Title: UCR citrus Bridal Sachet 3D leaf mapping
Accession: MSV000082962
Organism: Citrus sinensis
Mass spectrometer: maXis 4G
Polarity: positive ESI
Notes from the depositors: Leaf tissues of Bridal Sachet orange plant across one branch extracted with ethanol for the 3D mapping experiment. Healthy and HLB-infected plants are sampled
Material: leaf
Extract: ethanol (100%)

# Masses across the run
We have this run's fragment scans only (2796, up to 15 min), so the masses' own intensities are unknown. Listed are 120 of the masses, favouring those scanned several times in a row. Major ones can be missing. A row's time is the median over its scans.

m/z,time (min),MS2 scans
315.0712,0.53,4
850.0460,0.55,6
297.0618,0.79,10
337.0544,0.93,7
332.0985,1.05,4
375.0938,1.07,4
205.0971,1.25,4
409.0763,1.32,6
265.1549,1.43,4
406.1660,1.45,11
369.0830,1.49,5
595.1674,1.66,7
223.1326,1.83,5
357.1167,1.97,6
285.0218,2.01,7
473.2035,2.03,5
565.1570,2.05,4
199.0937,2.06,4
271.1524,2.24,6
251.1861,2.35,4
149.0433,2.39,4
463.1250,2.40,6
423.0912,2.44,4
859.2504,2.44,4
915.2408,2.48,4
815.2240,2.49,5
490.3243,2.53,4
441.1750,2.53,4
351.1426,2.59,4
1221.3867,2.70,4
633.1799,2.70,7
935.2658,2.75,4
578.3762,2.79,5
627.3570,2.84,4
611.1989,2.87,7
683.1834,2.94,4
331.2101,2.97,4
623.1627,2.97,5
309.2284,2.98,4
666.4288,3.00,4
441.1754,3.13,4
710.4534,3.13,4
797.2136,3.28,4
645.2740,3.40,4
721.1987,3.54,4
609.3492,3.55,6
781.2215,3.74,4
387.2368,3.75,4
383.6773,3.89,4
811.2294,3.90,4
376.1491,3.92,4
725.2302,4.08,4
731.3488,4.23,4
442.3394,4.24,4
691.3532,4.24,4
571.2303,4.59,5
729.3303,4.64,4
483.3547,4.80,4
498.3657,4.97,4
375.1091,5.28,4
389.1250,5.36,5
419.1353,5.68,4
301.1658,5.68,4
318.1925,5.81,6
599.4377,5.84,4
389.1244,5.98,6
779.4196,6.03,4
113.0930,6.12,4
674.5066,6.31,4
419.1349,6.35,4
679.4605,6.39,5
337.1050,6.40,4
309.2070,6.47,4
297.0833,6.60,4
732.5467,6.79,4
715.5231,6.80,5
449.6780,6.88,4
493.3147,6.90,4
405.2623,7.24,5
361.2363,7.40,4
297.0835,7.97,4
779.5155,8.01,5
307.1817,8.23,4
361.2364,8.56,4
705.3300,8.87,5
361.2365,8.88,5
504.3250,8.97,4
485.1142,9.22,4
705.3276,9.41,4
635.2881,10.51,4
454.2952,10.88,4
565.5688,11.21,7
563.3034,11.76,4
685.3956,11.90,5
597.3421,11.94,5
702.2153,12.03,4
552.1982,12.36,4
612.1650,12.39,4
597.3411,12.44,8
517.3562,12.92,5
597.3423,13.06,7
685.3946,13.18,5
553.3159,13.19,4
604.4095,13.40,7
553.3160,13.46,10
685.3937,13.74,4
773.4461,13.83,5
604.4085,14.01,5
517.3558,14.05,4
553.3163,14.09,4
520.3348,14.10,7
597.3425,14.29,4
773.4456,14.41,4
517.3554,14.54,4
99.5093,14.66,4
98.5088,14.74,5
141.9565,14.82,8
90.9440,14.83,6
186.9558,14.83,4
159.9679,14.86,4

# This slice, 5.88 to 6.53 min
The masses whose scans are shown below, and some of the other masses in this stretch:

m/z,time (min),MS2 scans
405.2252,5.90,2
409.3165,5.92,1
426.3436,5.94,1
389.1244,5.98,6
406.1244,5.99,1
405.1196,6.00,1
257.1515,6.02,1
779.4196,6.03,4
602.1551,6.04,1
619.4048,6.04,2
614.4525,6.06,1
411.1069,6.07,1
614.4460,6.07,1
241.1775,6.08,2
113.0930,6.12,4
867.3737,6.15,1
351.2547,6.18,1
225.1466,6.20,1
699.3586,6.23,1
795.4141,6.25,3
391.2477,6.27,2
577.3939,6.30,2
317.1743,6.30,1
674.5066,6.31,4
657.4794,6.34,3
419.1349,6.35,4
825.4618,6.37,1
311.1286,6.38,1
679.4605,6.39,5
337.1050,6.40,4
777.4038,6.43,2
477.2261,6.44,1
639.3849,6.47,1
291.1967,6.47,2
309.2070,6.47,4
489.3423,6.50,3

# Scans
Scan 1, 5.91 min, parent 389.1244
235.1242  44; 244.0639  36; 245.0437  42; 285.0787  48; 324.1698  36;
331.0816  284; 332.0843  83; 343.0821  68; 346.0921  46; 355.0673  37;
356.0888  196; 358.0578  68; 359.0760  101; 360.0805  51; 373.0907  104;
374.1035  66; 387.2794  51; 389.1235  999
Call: [M+H]+ of C20H20O8; probably Artemetin, COc1ccc(-c2oc3cc(OC)c(OC)c(O)c3c(=O)c2OC)cc1OC or a near isomer.
Peak formulas, by exact mass: 245.0437 C13H9O5+; 331.0816 C17H15O7+ (loss of C3H6O); 343.0821 C18H15O7+ (loss of C2H6O); 359.0760 C18H15O8+ (loss of C2H6); 373.0907 C19H17O8+ (loss of CH4); 389.1235 C20H21O8+ (precursor)
Candidates for C20H20O8 [M+H]+, with the chance of each: 0.26 Artemetin, COc1ccc(-c2oc3cc(OC)c(OC)c(O)c3c(=O)c2OC)cc1OC; 0.04 COc1cc(OC)cc(-c2oc3cc(OC)c(O)c(OC)c3c(=O)c2OC)c1; 0.03 5-Hydroxyauranetin, COc1ccc(-c2oc3c(OC)c(OC)c(OC)c(O)c3c(=O)c2OC)cc1; 0.03 Myricetin 3,7,3',4',5'-O-Methylether, COc1cc(O)c2c(=O)c(OC)c(-c3cc(OC)c(OC)c(OC)c3)oc2c1; 0.64 other

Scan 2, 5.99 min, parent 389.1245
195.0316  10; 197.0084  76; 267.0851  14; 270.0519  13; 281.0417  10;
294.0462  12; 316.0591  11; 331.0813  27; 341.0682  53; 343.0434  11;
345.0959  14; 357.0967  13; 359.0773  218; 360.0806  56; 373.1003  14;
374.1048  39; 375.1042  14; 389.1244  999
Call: C20H21O8+; most likely C20H20O8 as [M+H]+. No structure assigned.
Peak formulas, by exact mass: 197.0084 C8H5O6+; 267.0851 C13H15O6+; 331.0813 C17H15O7+ (loss of C3H6O); 345.0959 C18H17O7+ (loss of C2H4O); 357.0967 C19H17O7+ (loss of CH4O); 359.0773 C18H15O8+ (loss of C2H6); 375.1042 C19H19O8+ (loss of CH2); 389.1244 C20H21O8+ (precursor)
Candidates for C20H20O8 [M+H]+, with the chance of each: 0.10 5-Demethylnobiletin, COc1ccc(-c2cc(=O)c3c(O)c(OC)c(OC)c(OC)c3o2)cc1OC; 0.05 UNII-8YB4C23QVN, COc1ccc(-c2cc(=O)c3c(OC)c(OC)c(O)c(OC)c3o2)cc1OC; 0.85 other

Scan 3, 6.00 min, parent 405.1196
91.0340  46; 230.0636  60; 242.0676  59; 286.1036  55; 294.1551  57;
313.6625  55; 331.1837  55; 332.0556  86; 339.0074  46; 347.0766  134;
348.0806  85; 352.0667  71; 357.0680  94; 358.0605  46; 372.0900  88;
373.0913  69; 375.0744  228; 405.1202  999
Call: Ion formula C20H21O9+; adduct and structure open. A better scan would help confirm this.

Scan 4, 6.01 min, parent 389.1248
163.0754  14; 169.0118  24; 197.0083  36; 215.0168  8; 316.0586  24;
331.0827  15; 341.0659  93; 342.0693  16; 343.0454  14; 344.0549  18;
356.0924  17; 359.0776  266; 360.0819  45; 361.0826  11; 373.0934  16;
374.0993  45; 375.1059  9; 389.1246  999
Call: Neutral formula C20H20O8 ([M+H]+); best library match 5-Demethylnobiletin, SMILES COc1ccc(-c2cc(=O)c3c(O)c(OC)c(OC)c(OC)c3o2)cc1OC.
Peak formulas, by exact mass: 163.0754 C10H11O2+; 169.0118 C7H5O5+; 197.0083 C8H5O6+; 215.0168 C8H7O7+; 331.0827 C17H15O7+ (loss of C3H6O); 341.0659 C18H13O7+; 359.0776 C18H15O8+ (loss of C2H6); 373.0934 C19H17O8+ (loss of CH4); 389.1246 C20H21O8+ (precursor)

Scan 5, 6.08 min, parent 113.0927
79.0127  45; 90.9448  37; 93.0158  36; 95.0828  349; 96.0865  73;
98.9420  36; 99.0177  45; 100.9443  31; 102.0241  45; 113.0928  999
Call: Losses from the precursor: H2O to 95.0828. No formula scored well. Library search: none.

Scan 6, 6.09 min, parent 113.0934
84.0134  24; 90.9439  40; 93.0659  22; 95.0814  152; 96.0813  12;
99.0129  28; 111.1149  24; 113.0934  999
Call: Losses from the precursor: H2O to 95.0814. No formula scored well. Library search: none.

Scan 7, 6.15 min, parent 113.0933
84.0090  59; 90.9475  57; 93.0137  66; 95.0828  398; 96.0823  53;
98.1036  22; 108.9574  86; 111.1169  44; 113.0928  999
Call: Losses from the precursor: H2O to 95.0828. No formula scored well. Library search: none.

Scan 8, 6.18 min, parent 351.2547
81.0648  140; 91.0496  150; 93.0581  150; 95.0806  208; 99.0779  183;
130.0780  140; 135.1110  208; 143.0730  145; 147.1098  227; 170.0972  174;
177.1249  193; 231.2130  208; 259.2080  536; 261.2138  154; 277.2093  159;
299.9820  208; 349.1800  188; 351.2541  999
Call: Ion formula C21H35O4+; adduct and structure open. A better scan would help confirm this. Some main peaks are unassigned, so the spectrum may be mixed.

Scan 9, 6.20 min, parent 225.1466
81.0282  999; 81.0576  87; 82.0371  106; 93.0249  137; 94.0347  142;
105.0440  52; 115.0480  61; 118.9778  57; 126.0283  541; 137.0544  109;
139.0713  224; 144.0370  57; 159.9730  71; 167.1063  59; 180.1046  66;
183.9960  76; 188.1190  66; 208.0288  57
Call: Ion formula C11H22NaO3+; adduct and structure open. Another ion of the same compound would help confirm this. Some main peaks are unassigned, so the spectrum may be mixed.

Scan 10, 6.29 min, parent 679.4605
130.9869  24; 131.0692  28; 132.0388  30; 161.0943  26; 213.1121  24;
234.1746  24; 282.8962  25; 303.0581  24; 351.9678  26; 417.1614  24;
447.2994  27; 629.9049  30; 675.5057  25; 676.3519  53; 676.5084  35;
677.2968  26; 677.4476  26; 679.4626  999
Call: Best ion formula, uncertain: C33H68NaO12+. Another ion of the same compound would help confirm this.

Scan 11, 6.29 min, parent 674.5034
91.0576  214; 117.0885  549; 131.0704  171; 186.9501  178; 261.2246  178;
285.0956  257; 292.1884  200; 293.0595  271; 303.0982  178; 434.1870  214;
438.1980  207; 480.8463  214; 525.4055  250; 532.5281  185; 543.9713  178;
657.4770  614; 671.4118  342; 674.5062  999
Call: Best ion formula, uncertain: C33H72NO12+. Another ion of the same compound would help confirm this. Some main peaks are unassigned, so the spectrum may be mixed.

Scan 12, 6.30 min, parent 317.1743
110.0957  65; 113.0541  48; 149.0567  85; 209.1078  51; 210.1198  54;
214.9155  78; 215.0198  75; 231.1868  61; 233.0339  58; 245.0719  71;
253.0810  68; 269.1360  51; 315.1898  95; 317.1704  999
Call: Best ion formula, uncertain: C17H26NaO4+. A better scan would help confirm this.

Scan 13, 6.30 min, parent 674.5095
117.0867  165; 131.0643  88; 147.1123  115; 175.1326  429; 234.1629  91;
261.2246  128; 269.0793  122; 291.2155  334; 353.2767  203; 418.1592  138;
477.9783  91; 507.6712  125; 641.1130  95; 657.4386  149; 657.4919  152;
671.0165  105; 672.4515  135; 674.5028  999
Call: Best ion formula, uncertain: C33H72NO12+. Another ion of the same compound would help confirm this.

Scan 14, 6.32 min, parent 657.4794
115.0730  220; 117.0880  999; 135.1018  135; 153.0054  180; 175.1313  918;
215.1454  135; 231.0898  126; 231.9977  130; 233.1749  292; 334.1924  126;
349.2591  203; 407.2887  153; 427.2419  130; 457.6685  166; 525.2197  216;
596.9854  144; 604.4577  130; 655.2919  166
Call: Ion formula C33H69O12+; adduct and structure open. A better scan would help confirm this. Some main peaks are unassigned, so the spectrum may be mixed.

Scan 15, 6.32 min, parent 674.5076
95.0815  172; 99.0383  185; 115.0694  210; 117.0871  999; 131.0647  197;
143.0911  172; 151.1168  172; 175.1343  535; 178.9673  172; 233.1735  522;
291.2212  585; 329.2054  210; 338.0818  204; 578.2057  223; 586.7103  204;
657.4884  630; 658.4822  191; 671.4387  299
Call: Ion formula C33H72NO12+; adduct and structure open. Another ion of the same compound would help confirm this.

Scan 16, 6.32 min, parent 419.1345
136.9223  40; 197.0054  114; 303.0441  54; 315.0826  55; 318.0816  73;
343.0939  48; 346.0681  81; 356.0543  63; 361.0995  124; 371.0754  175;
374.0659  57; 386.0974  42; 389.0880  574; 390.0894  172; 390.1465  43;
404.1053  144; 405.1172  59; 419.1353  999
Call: C21H23O9+; most likely C21H22O9 as [M+H]+. No structure assigned.
Peak formulas, by exact mass: 197.0054 C8H5O6+; 315.0826 C17H15O6+; 371.0754 C19H15O8+; 389.0880 C19H17O9+ (loss of C2H6); 405.1172 C20H21O9+ (loss of CH2); 419.1353 C21H23O9+ (precursor)
Candidates for C21H22O9 [M+H]+, with the chance of each: 0.16 Gardenin A, COc1cc(-c2cc(=O)c3c(O)c(OC)c(OC)c(OC)c3o2)cc(OC)c1OC; 0.07 7-Hydroxy-3,3',4',5,6,8-hexamethoxyflavone, COc1ccc(-c2oc3c(OC)c(O)c(OC)c(OC)c3c(=O)c2OC)cc1OC; 0.06 COc1ccc(-c2oc3c(OC)c(OC)c(OC)c(O)c3c(=O)c2OC)cc1OC; 0.03 COc1ccc(-c2oc3c(O)c(OC)c(OC)c(OC)c3c(=O)c2OC)cc1OC; 0.68 other

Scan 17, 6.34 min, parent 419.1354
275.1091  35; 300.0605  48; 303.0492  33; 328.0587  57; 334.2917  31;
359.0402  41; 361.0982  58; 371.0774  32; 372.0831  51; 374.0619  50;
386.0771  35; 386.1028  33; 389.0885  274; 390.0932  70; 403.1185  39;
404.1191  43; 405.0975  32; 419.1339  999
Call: C21H23O9+; most likely C21H22O9 as [M+H]+. No structure assigned.
Peak formulas, by exact mass: 303.0492 C15H11O7+; 371.0774 C19H15O8+; 389.0885 C19H17O9+ (loss of C2H6); 419.1339 C21H23O9+ (precursor)

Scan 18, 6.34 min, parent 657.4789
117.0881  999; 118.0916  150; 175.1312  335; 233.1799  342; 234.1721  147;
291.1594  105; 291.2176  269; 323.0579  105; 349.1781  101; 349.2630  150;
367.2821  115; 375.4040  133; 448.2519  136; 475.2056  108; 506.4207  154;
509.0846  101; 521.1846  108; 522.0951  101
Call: Ion formula C33H69O12+; adduct and structure open. A better scan would help confirm this. Some main peaks are unassigned, so the spectrum may be mixed.

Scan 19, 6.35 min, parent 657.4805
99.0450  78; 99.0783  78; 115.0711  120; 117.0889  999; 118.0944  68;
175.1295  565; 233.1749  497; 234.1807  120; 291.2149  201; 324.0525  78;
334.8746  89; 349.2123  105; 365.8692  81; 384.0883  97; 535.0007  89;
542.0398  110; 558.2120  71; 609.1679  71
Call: Best ion formula, uncertain: C33H69O12+. Some main peaks are unassigned, so the spectrum may be mixed.

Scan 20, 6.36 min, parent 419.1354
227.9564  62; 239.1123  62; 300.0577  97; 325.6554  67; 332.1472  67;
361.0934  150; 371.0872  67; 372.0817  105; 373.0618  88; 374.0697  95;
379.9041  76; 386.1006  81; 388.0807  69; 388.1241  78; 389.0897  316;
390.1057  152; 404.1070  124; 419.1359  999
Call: Ion formula C21H23O9+; adduct and structure open. A better scan would help confirm this.

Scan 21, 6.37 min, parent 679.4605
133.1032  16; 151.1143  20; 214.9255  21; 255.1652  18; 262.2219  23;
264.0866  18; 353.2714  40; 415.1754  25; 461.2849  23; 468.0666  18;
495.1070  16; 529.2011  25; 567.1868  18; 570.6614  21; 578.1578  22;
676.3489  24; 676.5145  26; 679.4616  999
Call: Best ion formula, uncertain: C33H68NaO12+. Another ion of the same compound would help confirm this.

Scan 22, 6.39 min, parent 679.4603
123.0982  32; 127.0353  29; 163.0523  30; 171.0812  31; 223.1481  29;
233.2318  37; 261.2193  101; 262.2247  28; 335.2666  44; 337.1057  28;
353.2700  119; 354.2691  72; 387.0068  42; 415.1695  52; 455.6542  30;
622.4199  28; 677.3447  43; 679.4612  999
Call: Best ion formula, uncertain: C33H68NaO12+. Another ion of the same compound would help confirm this.

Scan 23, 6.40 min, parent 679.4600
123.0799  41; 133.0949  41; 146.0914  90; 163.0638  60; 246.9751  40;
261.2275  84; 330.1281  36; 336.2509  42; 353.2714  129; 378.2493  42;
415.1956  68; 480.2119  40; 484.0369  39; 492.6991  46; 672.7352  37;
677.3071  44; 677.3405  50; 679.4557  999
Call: Best ion formula, uncertain: C33H68NaO12+. Another ion of the same compound would help confirm this.

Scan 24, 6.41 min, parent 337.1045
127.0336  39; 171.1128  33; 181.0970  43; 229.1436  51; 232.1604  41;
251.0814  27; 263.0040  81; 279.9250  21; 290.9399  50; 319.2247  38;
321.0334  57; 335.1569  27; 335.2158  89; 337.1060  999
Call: Best ion formula, uncertain: C18H18NaO5+. Another ion of the same compound would help confirm this.

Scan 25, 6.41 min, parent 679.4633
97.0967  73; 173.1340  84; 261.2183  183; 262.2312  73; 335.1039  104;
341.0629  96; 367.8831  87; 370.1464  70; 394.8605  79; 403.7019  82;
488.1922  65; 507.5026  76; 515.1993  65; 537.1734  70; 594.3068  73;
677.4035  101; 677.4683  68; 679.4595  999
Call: Best ion formula, uncertain: C33H68NaO12+. Another ion of the same compound would help confirm this.

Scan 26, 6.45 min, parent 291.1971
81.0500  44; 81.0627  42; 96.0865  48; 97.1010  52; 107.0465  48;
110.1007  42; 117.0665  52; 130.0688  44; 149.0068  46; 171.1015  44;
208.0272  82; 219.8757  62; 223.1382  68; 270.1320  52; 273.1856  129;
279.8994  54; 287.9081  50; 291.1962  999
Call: Ion formula C18H27O3+; adduct and structure open. A better scan would help confirm this.

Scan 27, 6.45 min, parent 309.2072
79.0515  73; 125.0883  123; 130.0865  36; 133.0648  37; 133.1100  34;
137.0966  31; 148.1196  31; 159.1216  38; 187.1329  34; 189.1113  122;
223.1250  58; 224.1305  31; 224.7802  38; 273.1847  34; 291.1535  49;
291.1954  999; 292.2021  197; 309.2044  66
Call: Best ion formula, uncertain: C18H29O4+.
Peak formulas, by exact mass: 189.1113 C9H17O4+; 291.1954 C18H27O3+ (loss of H2O); 309.2044 C18H29O4+ (precursor)

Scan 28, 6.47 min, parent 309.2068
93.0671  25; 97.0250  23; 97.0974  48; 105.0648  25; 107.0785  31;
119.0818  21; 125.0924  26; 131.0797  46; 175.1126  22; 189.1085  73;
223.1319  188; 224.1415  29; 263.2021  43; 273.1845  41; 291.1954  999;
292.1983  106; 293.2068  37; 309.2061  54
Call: C18H29O4+; most likely C18H28O4 as [M+H]+. No structure assigned.
Peak formulas, by exact mass: 223.1319 C13H19O3+ (loss of C5H10O); 263.2021 C17H27O2+ (loss of CH2O2); 273.1845 C18H25O2+ (loss of 2 H2O); 291.1954 C18H27O3+ (loss of H2O); 309.2061 C18H29O4+ (precursor)

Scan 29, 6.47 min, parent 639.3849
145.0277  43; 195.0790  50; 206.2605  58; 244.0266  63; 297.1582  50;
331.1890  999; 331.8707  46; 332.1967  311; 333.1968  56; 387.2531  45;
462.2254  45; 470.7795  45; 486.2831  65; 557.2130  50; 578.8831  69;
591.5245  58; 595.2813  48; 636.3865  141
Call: Appears at about the same time as scan 28, and together they fit one molecule, C18H28O4, as [M+H]+ there and [2M+Na]+ here. So this ion is probably C36H56NaO8+.
Peak formulas, by exact mass: 145.0277 C9H5O2+; 387.2531 C24H35O4+

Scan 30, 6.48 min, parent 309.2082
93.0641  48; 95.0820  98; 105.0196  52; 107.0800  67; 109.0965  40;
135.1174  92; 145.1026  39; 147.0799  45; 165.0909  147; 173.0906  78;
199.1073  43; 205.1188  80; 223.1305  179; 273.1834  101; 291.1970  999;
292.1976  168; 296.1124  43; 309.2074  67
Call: C18H29O4+; most likely C18H28O4 as [M+H]+. No structure assigned. A better scan would help confirm this.
Peak formulas, by exact mass: 135.1174 C10H15+; 147.0799 C10H11O+; 165.0909 C10H13O2+; 223.1305 C13H19O3+ (loss of C5H10O); 273.1834 C18H25O2+ (loss of 2 H2O); 291.1970 C18H27O3+ (loss of H2O); 309.2074 C18H29O4+ (precursor)

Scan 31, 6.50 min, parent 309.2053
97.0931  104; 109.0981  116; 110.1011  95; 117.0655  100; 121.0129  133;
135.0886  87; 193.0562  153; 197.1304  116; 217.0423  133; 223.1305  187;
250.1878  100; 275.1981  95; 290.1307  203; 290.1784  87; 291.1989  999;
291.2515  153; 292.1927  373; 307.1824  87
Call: Ion formula C18H29O4+; adduct and structure open. A better scan would help confirm this. Some main peaks are unassigned, so the spectrum may be mixed.

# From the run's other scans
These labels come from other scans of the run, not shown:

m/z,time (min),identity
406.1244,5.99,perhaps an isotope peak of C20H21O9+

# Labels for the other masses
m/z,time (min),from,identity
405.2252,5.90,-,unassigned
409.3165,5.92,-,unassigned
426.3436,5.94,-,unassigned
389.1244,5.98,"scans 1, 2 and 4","likely Artemetin or an isomer, C20H20O8 [M+H]+"
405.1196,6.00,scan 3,probably C20H21O9+
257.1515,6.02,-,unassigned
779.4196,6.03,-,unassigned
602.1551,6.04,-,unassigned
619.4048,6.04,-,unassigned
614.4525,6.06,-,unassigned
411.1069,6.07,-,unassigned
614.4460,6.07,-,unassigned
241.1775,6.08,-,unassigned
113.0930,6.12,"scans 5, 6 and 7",unassigned
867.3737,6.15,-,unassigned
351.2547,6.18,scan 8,probably C21H35O4+ (the spectrum may be mixed)
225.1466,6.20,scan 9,probably C11H22NaO3+ (the spectrum may be mixed)
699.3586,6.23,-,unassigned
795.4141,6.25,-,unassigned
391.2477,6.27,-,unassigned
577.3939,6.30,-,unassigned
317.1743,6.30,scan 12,tentatively C17H26NaO4+
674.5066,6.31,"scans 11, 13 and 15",tentatively C33H72NO12+ (the spectrum may be mixed)
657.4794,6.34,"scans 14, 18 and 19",probably C33H69O12+ (the spectrum may be mixed)
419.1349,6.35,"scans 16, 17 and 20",probably C21H22O9 [M+H]+
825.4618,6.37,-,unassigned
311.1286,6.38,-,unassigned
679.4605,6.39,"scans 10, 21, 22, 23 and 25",tentatively C33H68NaO12+
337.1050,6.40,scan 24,tentatively C18H18NaO5+
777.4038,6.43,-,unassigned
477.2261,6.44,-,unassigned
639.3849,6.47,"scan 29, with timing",probably [2M+Na]+ of the molecule that gives 309.2070 (C18H28O4)
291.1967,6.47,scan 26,probably C18H27O3+
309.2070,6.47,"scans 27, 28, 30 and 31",probably C18H28O4 [M+H]+
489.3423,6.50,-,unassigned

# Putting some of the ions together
- At 6.47 min, 2 masses probably come from one molecule, C18H28O4: 309.2070 [M+H]+ and 639.3849 [2M+Na]+.